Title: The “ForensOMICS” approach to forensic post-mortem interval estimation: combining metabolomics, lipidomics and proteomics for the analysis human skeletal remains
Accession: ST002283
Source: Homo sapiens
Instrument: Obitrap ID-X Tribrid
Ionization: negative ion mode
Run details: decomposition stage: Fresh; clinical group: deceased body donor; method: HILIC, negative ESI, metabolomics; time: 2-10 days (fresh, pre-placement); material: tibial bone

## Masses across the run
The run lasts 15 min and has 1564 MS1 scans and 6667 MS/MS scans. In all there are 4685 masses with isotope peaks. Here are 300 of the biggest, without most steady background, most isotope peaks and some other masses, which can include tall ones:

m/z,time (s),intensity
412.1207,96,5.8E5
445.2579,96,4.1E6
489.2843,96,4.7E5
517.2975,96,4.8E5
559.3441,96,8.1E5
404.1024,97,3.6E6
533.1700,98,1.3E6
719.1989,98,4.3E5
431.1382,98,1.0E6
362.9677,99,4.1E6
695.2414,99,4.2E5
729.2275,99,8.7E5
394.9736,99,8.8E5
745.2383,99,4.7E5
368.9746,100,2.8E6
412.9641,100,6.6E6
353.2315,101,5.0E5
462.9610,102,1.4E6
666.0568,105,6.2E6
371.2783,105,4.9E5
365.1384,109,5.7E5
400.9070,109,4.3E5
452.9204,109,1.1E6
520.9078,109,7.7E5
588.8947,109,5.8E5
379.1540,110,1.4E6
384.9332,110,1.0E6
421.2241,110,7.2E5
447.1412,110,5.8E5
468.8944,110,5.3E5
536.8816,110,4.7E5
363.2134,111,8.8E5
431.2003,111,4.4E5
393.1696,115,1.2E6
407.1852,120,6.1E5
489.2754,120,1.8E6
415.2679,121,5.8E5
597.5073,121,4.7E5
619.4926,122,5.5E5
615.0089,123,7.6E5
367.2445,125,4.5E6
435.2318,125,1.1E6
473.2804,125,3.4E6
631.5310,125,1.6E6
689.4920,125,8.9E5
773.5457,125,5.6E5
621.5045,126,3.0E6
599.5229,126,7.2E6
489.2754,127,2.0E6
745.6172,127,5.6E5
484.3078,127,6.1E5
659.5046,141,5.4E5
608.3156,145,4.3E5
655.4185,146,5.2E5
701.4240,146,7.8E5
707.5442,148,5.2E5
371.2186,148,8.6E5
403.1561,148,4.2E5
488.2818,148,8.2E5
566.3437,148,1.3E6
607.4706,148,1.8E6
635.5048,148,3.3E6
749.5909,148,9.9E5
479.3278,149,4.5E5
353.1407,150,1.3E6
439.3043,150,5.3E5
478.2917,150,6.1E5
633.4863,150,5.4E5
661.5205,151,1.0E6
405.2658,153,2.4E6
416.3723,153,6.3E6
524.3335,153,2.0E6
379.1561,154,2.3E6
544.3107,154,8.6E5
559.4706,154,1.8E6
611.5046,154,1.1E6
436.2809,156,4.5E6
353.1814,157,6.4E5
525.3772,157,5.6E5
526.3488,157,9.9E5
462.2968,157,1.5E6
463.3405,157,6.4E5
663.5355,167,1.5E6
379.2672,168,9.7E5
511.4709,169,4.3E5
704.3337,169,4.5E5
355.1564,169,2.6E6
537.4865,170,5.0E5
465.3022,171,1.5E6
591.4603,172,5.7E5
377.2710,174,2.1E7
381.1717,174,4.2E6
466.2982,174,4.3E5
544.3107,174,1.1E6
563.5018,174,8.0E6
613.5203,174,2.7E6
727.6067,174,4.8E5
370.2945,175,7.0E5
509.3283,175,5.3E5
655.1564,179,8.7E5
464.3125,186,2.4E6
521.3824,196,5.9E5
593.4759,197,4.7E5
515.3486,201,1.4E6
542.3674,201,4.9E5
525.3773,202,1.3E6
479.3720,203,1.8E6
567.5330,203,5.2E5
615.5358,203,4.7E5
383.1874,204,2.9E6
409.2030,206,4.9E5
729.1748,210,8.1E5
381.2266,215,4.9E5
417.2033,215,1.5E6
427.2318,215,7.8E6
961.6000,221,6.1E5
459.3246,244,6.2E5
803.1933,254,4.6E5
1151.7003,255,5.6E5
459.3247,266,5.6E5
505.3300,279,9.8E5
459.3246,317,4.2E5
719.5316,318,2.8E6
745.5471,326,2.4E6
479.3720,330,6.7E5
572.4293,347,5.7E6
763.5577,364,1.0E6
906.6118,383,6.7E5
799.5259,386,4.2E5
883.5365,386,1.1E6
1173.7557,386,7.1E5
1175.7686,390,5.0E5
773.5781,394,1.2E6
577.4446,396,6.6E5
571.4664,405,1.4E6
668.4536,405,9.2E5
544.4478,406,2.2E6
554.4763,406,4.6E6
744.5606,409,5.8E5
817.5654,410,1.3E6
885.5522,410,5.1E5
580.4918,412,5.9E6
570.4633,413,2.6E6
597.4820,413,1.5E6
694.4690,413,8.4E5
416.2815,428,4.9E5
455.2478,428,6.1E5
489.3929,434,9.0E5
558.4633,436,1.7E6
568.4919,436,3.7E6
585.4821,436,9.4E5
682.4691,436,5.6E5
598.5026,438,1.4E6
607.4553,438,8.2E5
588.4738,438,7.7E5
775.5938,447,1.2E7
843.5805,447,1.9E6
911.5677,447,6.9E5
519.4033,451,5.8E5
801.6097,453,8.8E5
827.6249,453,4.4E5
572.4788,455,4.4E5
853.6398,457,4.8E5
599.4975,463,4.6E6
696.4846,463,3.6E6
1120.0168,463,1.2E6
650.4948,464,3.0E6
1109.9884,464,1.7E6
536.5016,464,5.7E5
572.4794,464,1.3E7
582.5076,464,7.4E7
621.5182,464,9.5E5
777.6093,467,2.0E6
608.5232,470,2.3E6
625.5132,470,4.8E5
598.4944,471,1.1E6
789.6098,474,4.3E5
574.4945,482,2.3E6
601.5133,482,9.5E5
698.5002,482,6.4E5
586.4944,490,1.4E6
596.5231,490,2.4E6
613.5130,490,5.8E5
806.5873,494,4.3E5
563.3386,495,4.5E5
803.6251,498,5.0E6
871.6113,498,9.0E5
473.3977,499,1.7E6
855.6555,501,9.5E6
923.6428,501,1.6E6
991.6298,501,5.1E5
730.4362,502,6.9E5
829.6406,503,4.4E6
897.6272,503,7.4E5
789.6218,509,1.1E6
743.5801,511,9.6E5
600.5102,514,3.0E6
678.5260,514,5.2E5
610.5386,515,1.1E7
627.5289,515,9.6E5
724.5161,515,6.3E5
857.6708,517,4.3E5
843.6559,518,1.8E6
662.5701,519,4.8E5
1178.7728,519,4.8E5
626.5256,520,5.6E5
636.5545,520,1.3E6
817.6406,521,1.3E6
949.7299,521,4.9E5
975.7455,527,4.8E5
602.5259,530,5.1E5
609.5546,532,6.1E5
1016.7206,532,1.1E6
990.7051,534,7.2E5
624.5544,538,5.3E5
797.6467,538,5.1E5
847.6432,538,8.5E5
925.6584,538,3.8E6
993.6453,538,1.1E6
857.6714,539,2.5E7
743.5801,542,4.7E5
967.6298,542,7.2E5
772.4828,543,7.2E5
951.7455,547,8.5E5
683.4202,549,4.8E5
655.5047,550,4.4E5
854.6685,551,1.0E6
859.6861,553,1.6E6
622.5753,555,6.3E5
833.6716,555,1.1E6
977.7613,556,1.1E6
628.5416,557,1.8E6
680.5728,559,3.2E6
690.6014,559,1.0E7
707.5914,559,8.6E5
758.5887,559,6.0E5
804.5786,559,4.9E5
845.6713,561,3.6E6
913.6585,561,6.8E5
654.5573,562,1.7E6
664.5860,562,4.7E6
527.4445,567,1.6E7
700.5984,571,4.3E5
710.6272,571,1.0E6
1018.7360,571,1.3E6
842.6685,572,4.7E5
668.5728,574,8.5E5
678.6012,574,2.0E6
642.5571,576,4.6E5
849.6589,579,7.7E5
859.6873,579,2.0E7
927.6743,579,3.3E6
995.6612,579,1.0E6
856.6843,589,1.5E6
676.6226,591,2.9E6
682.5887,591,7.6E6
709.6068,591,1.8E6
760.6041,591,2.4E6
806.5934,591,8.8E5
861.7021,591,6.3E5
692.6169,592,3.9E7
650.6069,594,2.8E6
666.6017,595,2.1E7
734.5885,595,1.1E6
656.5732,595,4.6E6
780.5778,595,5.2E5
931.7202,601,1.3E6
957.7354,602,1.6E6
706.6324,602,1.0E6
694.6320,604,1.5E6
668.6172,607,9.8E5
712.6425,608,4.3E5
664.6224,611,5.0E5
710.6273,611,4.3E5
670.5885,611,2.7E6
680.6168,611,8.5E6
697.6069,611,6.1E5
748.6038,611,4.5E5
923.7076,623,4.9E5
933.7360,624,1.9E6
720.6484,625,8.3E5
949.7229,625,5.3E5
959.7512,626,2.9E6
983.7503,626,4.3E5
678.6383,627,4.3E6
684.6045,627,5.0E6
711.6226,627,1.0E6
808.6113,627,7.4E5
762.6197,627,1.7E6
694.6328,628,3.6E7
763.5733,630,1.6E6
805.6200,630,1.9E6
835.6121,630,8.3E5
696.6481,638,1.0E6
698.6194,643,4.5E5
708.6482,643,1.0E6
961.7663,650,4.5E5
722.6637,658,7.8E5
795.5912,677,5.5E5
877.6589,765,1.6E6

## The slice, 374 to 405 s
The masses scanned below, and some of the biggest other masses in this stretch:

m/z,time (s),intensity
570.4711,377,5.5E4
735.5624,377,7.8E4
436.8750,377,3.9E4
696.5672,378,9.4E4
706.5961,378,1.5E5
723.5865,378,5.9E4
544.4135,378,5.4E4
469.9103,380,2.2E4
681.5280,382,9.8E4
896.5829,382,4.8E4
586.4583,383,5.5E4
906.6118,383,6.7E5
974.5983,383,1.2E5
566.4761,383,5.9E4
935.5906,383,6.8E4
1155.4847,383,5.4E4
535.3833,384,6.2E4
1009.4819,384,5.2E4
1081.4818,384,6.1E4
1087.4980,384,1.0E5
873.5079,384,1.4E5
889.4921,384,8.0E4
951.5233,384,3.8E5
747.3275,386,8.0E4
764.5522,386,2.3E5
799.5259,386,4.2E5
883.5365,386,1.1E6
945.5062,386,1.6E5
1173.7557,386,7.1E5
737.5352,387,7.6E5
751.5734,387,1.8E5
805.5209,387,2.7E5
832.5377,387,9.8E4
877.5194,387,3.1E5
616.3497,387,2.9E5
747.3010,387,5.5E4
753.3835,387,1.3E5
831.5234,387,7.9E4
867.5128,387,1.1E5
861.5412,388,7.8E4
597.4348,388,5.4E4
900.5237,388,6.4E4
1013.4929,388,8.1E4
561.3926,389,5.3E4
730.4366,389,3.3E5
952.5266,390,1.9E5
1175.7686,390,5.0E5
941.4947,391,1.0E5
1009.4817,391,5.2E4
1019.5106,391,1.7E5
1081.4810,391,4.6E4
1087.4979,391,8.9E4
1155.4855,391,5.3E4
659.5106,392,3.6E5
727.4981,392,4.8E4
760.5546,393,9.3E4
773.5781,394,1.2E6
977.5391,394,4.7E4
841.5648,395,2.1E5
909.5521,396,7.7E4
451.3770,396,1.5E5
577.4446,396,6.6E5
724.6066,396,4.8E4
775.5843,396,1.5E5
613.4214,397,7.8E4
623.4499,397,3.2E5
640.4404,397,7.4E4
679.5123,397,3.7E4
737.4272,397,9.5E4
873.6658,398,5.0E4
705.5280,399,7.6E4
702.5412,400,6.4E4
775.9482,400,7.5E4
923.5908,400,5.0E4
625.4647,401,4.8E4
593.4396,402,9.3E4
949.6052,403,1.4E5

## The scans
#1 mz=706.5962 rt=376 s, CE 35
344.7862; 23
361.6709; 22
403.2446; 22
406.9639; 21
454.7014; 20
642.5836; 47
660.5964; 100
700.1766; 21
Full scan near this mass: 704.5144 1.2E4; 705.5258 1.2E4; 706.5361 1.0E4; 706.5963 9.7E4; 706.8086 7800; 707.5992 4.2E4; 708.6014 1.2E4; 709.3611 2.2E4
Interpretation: Precursor loses CH2O2 + H2O to 642.5836. Ranked ion formulas (unconfirmed): C43H80NO6-, score 0.15. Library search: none.

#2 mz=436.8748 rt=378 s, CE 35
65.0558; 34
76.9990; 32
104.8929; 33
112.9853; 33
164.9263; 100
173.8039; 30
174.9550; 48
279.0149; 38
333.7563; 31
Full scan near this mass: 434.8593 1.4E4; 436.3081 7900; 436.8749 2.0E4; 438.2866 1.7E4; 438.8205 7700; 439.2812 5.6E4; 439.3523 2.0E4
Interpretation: Likely inorganic or metal-containing ion.

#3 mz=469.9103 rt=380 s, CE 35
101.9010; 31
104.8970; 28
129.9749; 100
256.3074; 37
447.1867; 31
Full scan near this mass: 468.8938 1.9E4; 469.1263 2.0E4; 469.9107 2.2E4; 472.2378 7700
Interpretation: Likely inorganic or metal-containing ion.

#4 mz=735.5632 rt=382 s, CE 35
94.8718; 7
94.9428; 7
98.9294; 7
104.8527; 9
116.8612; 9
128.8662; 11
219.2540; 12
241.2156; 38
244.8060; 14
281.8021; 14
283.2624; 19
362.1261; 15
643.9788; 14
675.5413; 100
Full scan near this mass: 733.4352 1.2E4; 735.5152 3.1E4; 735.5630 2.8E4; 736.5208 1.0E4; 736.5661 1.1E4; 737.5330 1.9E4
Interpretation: Tentatively the lipid PE-Cer 35:0;O2 (C37H77N2O6P, [M+CH3COO]-). This scan alone may not settle the call. The spectrum may be mixed.
Peaks: m/z 675.5413 C37H76N2O6P-; m/z 283.2624 C18H35O2-; m/z 241.2156 C15H29O2-

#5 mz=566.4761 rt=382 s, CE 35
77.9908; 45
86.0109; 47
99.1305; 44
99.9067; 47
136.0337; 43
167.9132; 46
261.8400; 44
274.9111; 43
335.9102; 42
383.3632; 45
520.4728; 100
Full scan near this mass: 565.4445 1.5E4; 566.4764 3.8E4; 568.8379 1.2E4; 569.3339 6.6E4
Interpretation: Best ion formula, uncertain: C34H64NO5-. This scan alone may not settle the call. Some main peaks are unassigned, so the spectrum may be mixed.

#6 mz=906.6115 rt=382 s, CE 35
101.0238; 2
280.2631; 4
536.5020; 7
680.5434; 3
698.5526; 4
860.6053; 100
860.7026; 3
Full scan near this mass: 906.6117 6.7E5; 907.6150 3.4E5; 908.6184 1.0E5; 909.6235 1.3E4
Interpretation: Ion formula C47H88NO15-; adduct and structure open. Likely class: Sphingolipids.
Peaks: m/z 860.6053 C46H86NO13-; m/z 536.5020 C34H66NO3-; m/z 280.2631 C18H34NO-

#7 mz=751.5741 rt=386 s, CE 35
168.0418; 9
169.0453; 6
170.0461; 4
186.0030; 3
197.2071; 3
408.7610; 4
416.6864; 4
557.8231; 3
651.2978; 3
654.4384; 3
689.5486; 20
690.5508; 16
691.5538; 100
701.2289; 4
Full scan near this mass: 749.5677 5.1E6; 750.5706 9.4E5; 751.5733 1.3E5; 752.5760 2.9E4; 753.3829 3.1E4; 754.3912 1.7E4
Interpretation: Best ion formula, uncertain: C44H79O9-. This scan alone may not settle the call.
Peaks: m/z 691.5538 C42H75O7-

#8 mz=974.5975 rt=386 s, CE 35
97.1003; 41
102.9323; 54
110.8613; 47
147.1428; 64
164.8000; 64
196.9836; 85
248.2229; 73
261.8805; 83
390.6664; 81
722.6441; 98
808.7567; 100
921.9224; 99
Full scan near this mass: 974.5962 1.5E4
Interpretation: Comes out with scan 6, and the two masses fit one molecule, C46H87NO13, as [M+HCOO]- there and [M+HCOO+HCOONa]- here. So this ion is probably C48H89NNaO17-.

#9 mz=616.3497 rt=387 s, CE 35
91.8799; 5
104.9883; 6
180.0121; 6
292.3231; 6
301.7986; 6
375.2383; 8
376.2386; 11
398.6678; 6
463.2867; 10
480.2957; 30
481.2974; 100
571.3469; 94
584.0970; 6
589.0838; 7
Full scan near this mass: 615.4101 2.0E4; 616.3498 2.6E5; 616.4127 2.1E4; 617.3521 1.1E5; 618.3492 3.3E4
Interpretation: Ranked ion formulas (unconfirmed): C27H55NO12P-, score 0.15. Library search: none.

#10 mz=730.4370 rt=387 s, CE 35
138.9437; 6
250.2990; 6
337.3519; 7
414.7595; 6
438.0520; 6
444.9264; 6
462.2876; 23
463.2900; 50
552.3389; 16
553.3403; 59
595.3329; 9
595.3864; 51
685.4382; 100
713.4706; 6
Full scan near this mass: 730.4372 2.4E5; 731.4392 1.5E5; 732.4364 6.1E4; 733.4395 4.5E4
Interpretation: Ranked ion formulas (unconfirmed): C37H64NO13-, score 0.25. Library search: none.

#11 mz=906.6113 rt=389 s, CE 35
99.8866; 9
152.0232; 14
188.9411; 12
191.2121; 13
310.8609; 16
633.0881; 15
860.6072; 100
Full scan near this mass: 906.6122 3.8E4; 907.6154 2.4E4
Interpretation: Best ion formula, uncertain: C47H88NO15-. This scan alone may not settle the call.
Peaks: m/z 860.6072 C46H86NO13-

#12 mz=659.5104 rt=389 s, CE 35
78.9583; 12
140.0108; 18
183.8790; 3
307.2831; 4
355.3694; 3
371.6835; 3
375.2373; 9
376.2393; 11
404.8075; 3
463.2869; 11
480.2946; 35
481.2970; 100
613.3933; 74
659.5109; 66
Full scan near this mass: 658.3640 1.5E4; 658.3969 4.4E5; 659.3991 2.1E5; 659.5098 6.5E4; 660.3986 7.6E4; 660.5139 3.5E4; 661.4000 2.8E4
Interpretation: Best ion formula, uncertain: C36H72N2O6P-. Some main peaks are unassigned, so the spectrum may be mixed. The spectrum may be mixed.

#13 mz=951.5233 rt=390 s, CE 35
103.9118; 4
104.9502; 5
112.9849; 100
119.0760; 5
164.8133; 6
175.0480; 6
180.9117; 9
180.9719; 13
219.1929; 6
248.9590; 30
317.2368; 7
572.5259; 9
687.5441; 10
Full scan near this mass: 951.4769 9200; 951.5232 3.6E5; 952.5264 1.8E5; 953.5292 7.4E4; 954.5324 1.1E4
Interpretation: Tentatively the lipid PI 38:5 (C47H81O13P, [M-H+HCOONa]-). This ion alone may not settle the call.
Peaks: m/z 112.9849 C2H2NaO4-

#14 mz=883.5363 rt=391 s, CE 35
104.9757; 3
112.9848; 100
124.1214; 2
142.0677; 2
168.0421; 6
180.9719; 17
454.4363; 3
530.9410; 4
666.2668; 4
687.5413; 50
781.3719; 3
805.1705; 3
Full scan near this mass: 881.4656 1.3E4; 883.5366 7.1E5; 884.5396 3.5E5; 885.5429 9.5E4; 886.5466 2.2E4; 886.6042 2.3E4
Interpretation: Appears at about the same time as scan 13, and the two masses fit one molecule, C47H81O13P, as [M-H+HCOONa]- there and [M-H]- here. So this ion is probably C47H80O13P-.

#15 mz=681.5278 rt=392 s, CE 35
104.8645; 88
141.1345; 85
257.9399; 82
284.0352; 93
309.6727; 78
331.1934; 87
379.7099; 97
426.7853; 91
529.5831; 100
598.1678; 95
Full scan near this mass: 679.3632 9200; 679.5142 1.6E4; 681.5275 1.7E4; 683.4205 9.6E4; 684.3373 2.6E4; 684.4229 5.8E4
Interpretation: Ion formula C40H73O8-; adduct and structure open. This scan alone may not settle the call. Some main peaks are unassigned, so the spectrum may be mixed.

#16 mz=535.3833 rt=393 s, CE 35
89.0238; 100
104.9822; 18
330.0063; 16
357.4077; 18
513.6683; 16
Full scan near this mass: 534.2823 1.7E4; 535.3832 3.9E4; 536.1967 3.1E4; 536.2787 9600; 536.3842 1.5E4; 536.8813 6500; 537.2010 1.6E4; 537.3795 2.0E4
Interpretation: Ranked ion formulas (unconfirmed): C28H55O9-, score 0.25. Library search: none.

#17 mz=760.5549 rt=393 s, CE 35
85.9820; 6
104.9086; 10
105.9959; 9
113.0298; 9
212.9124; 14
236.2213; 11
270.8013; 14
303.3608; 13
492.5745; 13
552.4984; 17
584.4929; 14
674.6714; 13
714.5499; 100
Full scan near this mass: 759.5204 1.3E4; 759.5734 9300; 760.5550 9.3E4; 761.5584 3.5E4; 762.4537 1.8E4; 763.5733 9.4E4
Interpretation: Ion formula C41H78NO11-; adduct and structure open. Likely class: Sphingolipids. This scan alone may not settle the call.
Peaks: m/z 714.5499 C40H76NO9-; m/z 584.4929 C34H66NO6-; m/z 552.4984 C34H66NO4-

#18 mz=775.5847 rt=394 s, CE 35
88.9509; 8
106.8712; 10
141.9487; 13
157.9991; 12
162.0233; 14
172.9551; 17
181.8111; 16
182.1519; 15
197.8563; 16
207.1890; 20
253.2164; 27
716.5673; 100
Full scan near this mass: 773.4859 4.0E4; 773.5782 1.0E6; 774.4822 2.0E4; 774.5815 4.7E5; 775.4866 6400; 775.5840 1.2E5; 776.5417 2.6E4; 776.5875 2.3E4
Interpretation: Likely the lipid SM 36:2;O2 (C41H81N2O6P, [M+HCOO]-). What was isolated is the M+2 isotope of that ion.

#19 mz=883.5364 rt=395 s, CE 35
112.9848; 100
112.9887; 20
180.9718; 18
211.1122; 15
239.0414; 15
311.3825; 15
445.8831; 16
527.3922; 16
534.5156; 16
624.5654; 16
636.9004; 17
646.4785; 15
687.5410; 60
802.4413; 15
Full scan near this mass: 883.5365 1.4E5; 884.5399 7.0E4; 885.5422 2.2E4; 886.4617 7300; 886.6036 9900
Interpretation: Appears at about the same time as scan 13, and the two masses fit one molecule, C47H81O13P, as [M-H+HCOONa]- there and [M-H]- here. So this ion is probably C47H80O13P-.

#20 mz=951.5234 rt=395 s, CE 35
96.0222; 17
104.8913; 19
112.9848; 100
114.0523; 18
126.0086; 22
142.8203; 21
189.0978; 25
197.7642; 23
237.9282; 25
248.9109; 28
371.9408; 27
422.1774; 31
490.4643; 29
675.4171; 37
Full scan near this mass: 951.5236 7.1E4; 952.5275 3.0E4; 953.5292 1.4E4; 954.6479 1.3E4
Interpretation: Tentatively the lipid PI 38:5 (C47H81O13P, [M-H+HCOONa]-). This ion alone may not settle the call.
Peaks: m/z 112.9848 C2H2NaO4-

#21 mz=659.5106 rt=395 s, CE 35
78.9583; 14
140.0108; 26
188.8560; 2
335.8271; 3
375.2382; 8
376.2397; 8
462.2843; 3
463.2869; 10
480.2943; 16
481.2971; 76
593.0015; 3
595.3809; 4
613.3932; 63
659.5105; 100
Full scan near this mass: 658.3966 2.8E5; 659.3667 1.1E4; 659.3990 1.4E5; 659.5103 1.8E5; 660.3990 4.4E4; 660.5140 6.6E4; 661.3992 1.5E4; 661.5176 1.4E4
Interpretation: Best ion formula, uncertain: C36H72N2O6P-. Some main peaks are unassigned, so the spectrum may be mixed.

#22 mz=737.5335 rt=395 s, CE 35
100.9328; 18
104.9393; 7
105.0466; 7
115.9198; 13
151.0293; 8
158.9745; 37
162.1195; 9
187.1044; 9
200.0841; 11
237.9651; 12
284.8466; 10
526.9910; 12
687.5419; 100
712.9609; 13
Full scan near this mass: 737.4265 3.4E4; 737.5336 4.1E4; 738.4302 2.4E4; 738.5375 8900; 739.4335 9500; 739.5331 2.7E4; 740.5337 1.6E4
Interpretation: Ion formula C39H72F3N2O7-; adduct and structure open. This ion alone may not settle the call. Some main peaks are unassigned, so the spectrum may be mixed.

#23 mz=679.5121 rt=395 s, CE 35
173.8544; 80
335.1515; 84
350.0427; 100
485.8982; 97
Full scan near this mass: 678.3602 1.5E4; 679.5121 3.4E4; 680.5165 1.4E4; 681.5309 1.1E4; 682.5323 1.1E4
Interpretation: Ion formula C40H71O8-; adduct and structure open. This scan alone may not settle the call.

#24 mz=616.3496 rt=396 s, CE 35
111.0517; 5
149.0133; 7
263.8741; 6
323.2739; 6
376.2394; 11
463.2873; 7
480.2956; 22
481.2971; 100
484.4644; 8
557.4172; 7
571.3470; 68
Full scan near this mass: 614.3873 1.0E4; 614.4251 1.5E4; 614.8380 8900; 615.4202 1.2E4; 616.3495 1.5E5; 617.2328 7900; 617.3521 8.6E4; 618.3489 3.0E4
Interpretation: Ranked ion formulas (unconfirmed): C31H54NO9S-, score 0.22. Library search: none.

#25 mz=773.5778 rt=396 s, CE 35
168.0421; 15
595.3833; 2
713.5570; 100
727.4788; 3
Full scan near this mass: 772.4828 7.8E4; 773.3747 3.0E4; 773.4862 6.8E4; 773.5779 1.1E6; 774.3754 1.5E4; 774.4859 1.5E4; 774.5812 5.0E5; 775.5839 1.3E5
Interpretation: sphingomyelin; SM 36:2;O2; C41H81N2O6P; [M+HCOO]-.
Peaks: m/z 713.5570 C40H78N2O6P-; m/z 168.0421 C4H11NO4P-

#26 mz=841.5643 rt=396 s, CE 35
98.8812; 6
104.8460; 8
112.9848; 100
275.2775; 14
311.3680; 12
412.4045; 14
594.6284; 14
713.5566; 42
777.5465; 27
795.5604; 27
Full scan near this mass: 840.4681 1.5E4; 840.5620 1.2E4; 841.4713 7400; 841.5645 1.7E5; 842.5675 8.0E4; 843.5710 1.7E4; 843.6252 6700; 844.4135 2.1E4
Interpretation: Appears at about the same time as scan 25, and together they fit one molecule, C41H81N2O6P, as [M+HCOO]- there and [M+HCOO+HCOONa]- here. That would make the ion C43H83N2NaO10P-.
Peaks: m/z 795.5604 C42H81N2NaO8P-; m/z 311.3680 C22H47-; m/z 112.9848 C2H2NaO4-

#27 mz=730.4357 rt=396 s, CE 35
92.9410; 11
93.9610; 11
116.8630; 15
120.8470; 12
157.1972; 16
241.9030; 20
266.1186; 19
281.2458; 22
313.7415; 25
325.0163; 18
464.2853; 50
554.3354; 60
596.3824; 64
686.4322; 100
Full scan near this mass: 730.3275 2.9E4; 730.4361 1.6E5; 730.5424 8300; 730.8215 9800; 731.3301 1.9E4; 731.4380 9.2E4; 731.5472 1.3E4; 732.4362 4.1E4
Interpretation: Ranked ion formulas (unconfirmed): C34H70NO11P2-, score 0.35. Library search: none.

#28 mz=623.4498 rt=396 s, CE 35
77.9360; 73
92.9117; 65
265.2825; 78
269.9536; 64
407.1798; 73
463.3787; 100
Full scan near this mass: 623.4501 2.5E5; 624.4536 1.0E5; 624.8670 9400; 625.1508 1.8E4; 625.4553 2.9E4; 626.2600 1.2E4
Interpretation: Best ion formula, uncertain: C34H62F3O6-. This ion alone may not settle the call. Some main peaks are unassigned, so the spectrum may be mixed.

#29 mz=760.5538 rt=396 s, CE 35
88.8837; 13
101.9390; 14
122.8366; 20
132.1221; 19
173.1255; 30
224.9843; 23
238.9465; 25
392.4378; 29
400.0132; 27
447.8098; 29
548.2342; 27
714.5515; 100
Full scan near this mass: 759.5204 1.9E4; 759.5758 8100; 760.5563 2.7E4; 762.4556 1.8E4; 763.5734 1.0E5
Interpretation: Ion formula C41H78NO11-; adduct and structure open. This scan alone may not settle the call. Some main peaks are unassigned, so the spectrum may be mixed.

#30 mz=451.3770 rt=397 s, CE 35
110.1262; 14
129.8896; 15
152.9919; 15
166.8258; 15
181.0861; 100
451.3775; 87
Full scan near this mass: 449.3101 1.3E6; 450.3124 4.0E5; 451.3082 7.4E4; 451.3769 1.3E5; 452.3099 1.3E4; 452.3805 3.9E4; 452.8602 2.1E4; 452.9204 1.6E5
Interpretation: Best ion formula, uncertain: C28H51O4-. This scan alone may not settle the call.
Peaks: m/z 451.3775 C28H51O4- (precursor); m/z 181.0861 C10H13O3-

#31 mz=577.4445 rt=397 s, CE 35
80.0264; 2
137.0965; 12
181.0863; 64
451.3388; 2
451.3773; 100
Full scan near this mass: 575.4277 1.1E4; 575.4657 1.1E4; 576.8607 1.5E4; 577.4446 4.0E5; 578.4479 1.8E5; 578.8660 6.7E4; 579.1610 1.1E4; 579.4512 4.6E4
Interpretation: Appears at about the same time as scan 28, and together they fit one molecule, C33H61F3O4, as [M+HCOO]- there and [M-H]- here. Going by this scan only: Ranked ion formulas (unconfirmed): C35H61O6-, score 0.76. Top candidate: [M-H]- of C35H62O6. If C35H61O6-: fragments: 451.3773 C28H51O4-, 181.0863 C10H13O3-, 137.0965 C9H13O-. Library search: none.

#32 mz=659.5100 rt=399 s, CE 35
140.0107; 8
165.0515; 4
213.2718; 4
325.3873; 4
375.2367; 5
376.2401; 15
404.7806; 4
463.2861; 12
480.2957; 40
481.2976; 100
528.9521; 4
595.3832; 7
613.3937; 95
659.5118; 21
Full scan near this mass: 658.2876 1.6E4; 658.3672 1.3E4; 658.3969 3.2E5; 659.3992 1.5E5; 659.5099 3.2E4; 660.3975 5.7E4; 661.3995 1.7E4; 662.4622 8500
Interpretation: Best ion formula, uncertain: C36H72N2O6P-. Some main peaks are unassigned, so the spectrum may be mixed. The spectrum may be mixed.

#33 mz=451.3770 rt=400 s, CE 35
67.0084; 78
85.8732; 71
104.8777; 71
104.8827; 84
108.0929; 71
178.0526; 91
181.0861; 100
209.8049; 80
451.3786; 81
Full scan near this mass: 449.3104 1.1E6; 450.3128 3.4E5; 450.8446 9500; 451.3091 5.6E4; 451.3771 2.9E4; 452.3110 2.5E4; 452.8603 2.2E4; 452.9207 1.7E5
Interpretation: Best ion formula, uncertain: C28H51O4-. This scan alone may not settle the call. Some main peaks are unassigned, so the spectrum may be mixed. The spectrum may be mixed.

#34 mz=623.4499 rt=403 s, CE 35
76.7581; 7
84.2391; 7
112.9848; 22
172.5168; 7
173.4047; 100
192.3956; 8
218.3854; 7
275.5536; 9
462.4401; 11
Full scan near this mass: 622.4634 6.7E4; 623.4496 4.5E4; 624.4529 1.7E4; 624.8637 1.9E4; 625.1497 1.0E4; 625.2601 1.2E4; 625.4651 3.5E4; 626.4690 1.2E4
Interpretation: Best ion formula, uncertain: C34H62F3O6-. This ion alone may not settle the call. Some main peaks are unassigned, so the spectrum may be mixed.

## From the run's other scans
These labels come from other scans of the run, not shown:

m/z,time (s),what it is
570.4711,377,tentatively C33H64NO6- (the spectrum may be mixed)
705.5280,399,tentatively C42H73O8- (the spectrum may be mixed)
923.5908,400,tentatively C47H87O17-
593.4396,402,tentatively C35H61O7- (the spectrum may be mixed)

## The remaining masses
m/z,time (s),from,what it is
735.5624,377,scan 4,"tentatively PE-Cer 35:0;O2, C37H77N2O6P [M+CH3COO]- (the spectrum may be mixed)"
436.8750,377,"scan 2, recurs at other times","probably an inorganic or metal-containing ion (perhaps background, or a peak's tail)"
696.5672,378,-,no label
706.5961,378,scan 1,no label
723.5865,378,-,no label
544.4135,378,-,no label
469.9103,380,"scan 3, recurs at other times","probably an inorganic or metal-containing ion (perhaps background, or a peak's tail)"
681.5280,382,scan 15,probably C40H73O8- (the spectrum may be mixed)
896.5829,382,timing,probably [M+Cl]- of the molecule that gives 906.6118 (C46H87NO13)
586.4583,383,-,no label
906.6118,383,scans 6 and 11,"C47H88NO15-, which with 896.5829 and 974.5983 fits [M+HCOO]- of C46H87NO13"
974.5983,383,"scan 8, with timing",probably [M+HCOO+HCOONa]- of the molecule that gives 906.6118 (C46H87NO13)
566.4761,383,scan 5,tentatively C34H64NO5- (the spectrum may be mixed)
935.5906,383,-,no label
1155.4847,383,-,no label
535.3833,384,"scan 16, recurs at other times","no label (perhaps background, or a peak's tail)"
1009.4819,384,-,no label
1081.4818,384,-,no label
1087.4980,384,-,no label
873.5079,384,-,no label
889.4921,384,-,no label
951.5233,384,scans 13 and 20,"tentatively PI 38:5, C47H81O13P [M-H+HCOONa]-"
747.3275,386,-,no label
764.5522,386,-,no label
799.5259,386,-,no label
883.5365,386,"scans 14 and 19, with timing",probably [M-H]- of the molecule that gives 951.5233 (tentatively PI 38:5)
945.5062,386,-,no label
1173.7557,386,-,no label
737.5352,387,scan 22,probably C39H72F3N2O7- (the spectrum may be mixed)
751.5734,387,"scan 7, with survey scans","probably an isotope peak of 747.5630, and not the ion that its scan alone suggests"
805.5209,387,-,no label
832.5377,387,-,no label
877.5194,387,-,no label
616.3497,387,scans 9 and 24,no label
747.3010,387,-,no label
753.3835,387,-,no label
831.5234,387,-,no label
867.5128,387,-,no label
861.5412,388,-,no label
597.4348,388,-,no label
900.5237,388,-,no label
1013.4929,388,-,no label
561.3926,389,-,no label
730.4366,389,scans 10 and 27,no label
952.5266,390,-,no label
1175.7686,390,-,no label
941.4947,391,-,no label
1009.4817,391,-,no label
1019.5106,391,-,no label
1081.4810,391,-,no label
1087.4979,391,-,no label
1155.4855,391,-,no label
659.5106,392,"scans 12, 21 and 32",tentatively C36H72N2O6P- (the spectrum may be mixed)
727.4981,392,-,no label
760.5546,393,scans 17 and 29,probably C41H78NO11-
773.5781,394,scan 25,"SM 36:2;O2, C41H81N2O6P [M+HCOO]-"
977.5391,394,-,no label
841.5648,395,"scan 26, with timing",probably [M+HCOO+HCOONa]- of the molecule that gives 773.5781 (SM 36:2;O2)
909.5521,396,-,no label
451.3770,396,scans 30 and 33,tentatively C28H51O4-
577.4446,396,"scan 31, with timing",probably [M-H]- of the molecule that gives 623.4499 (tentatively C33H61F3O4)
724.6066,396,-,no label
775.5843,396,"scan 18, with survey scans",probably an isotope peak of 773.5781
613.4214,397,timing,probably [M+Cl]- of the molecule that gives 623.4499 (tentatively C33H61F3O4)
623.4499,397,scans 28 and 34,"tentatively C34H62F3O6- (the spectrum may be mixed), which with 577.4446, 613.4214 and 640.4404 fits [M+HCOO]- of C33H61F3O4"
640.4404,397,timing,probably [M+NO3]- of the molecule that gives 623.4499 (tentatively C33H61F3O4)
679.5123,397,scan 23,probably C40H71O8-
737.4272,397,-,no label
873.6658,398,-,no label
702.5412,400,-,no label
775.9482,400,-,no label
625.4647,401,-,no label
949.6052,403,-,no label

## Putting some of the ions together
- At 383 s, 3 masses probably come from one molecule, C46H87NO13: 906.6118 [M+HCOO]-, 896.5829 [M+Cl]- and 974.5983 [M+HCOO+HCOONa]-.
- At 384 s, 2 masses probably come from one molecule, tentatively PI 38:5 (C47H81O13P): 951.5233 [M-H+HCOONa]- and 883.5365 [M-H]-.
- At 394 s, 2 masses probably come from one molecule, SM 36:2;O2 (C41H81N2O6P): 773.5781 [M+HCOO]- and 841.5648 [M+HCOO+HCOONa]-.
- At 397 s, 4 masses probably come from one molecule, C33H61F3O4: 623.4499 [M+HCOO]-, 577.4446 [M-H]-, 613.4214 [M+Cl]- and 640.4404 [M+NO3]-.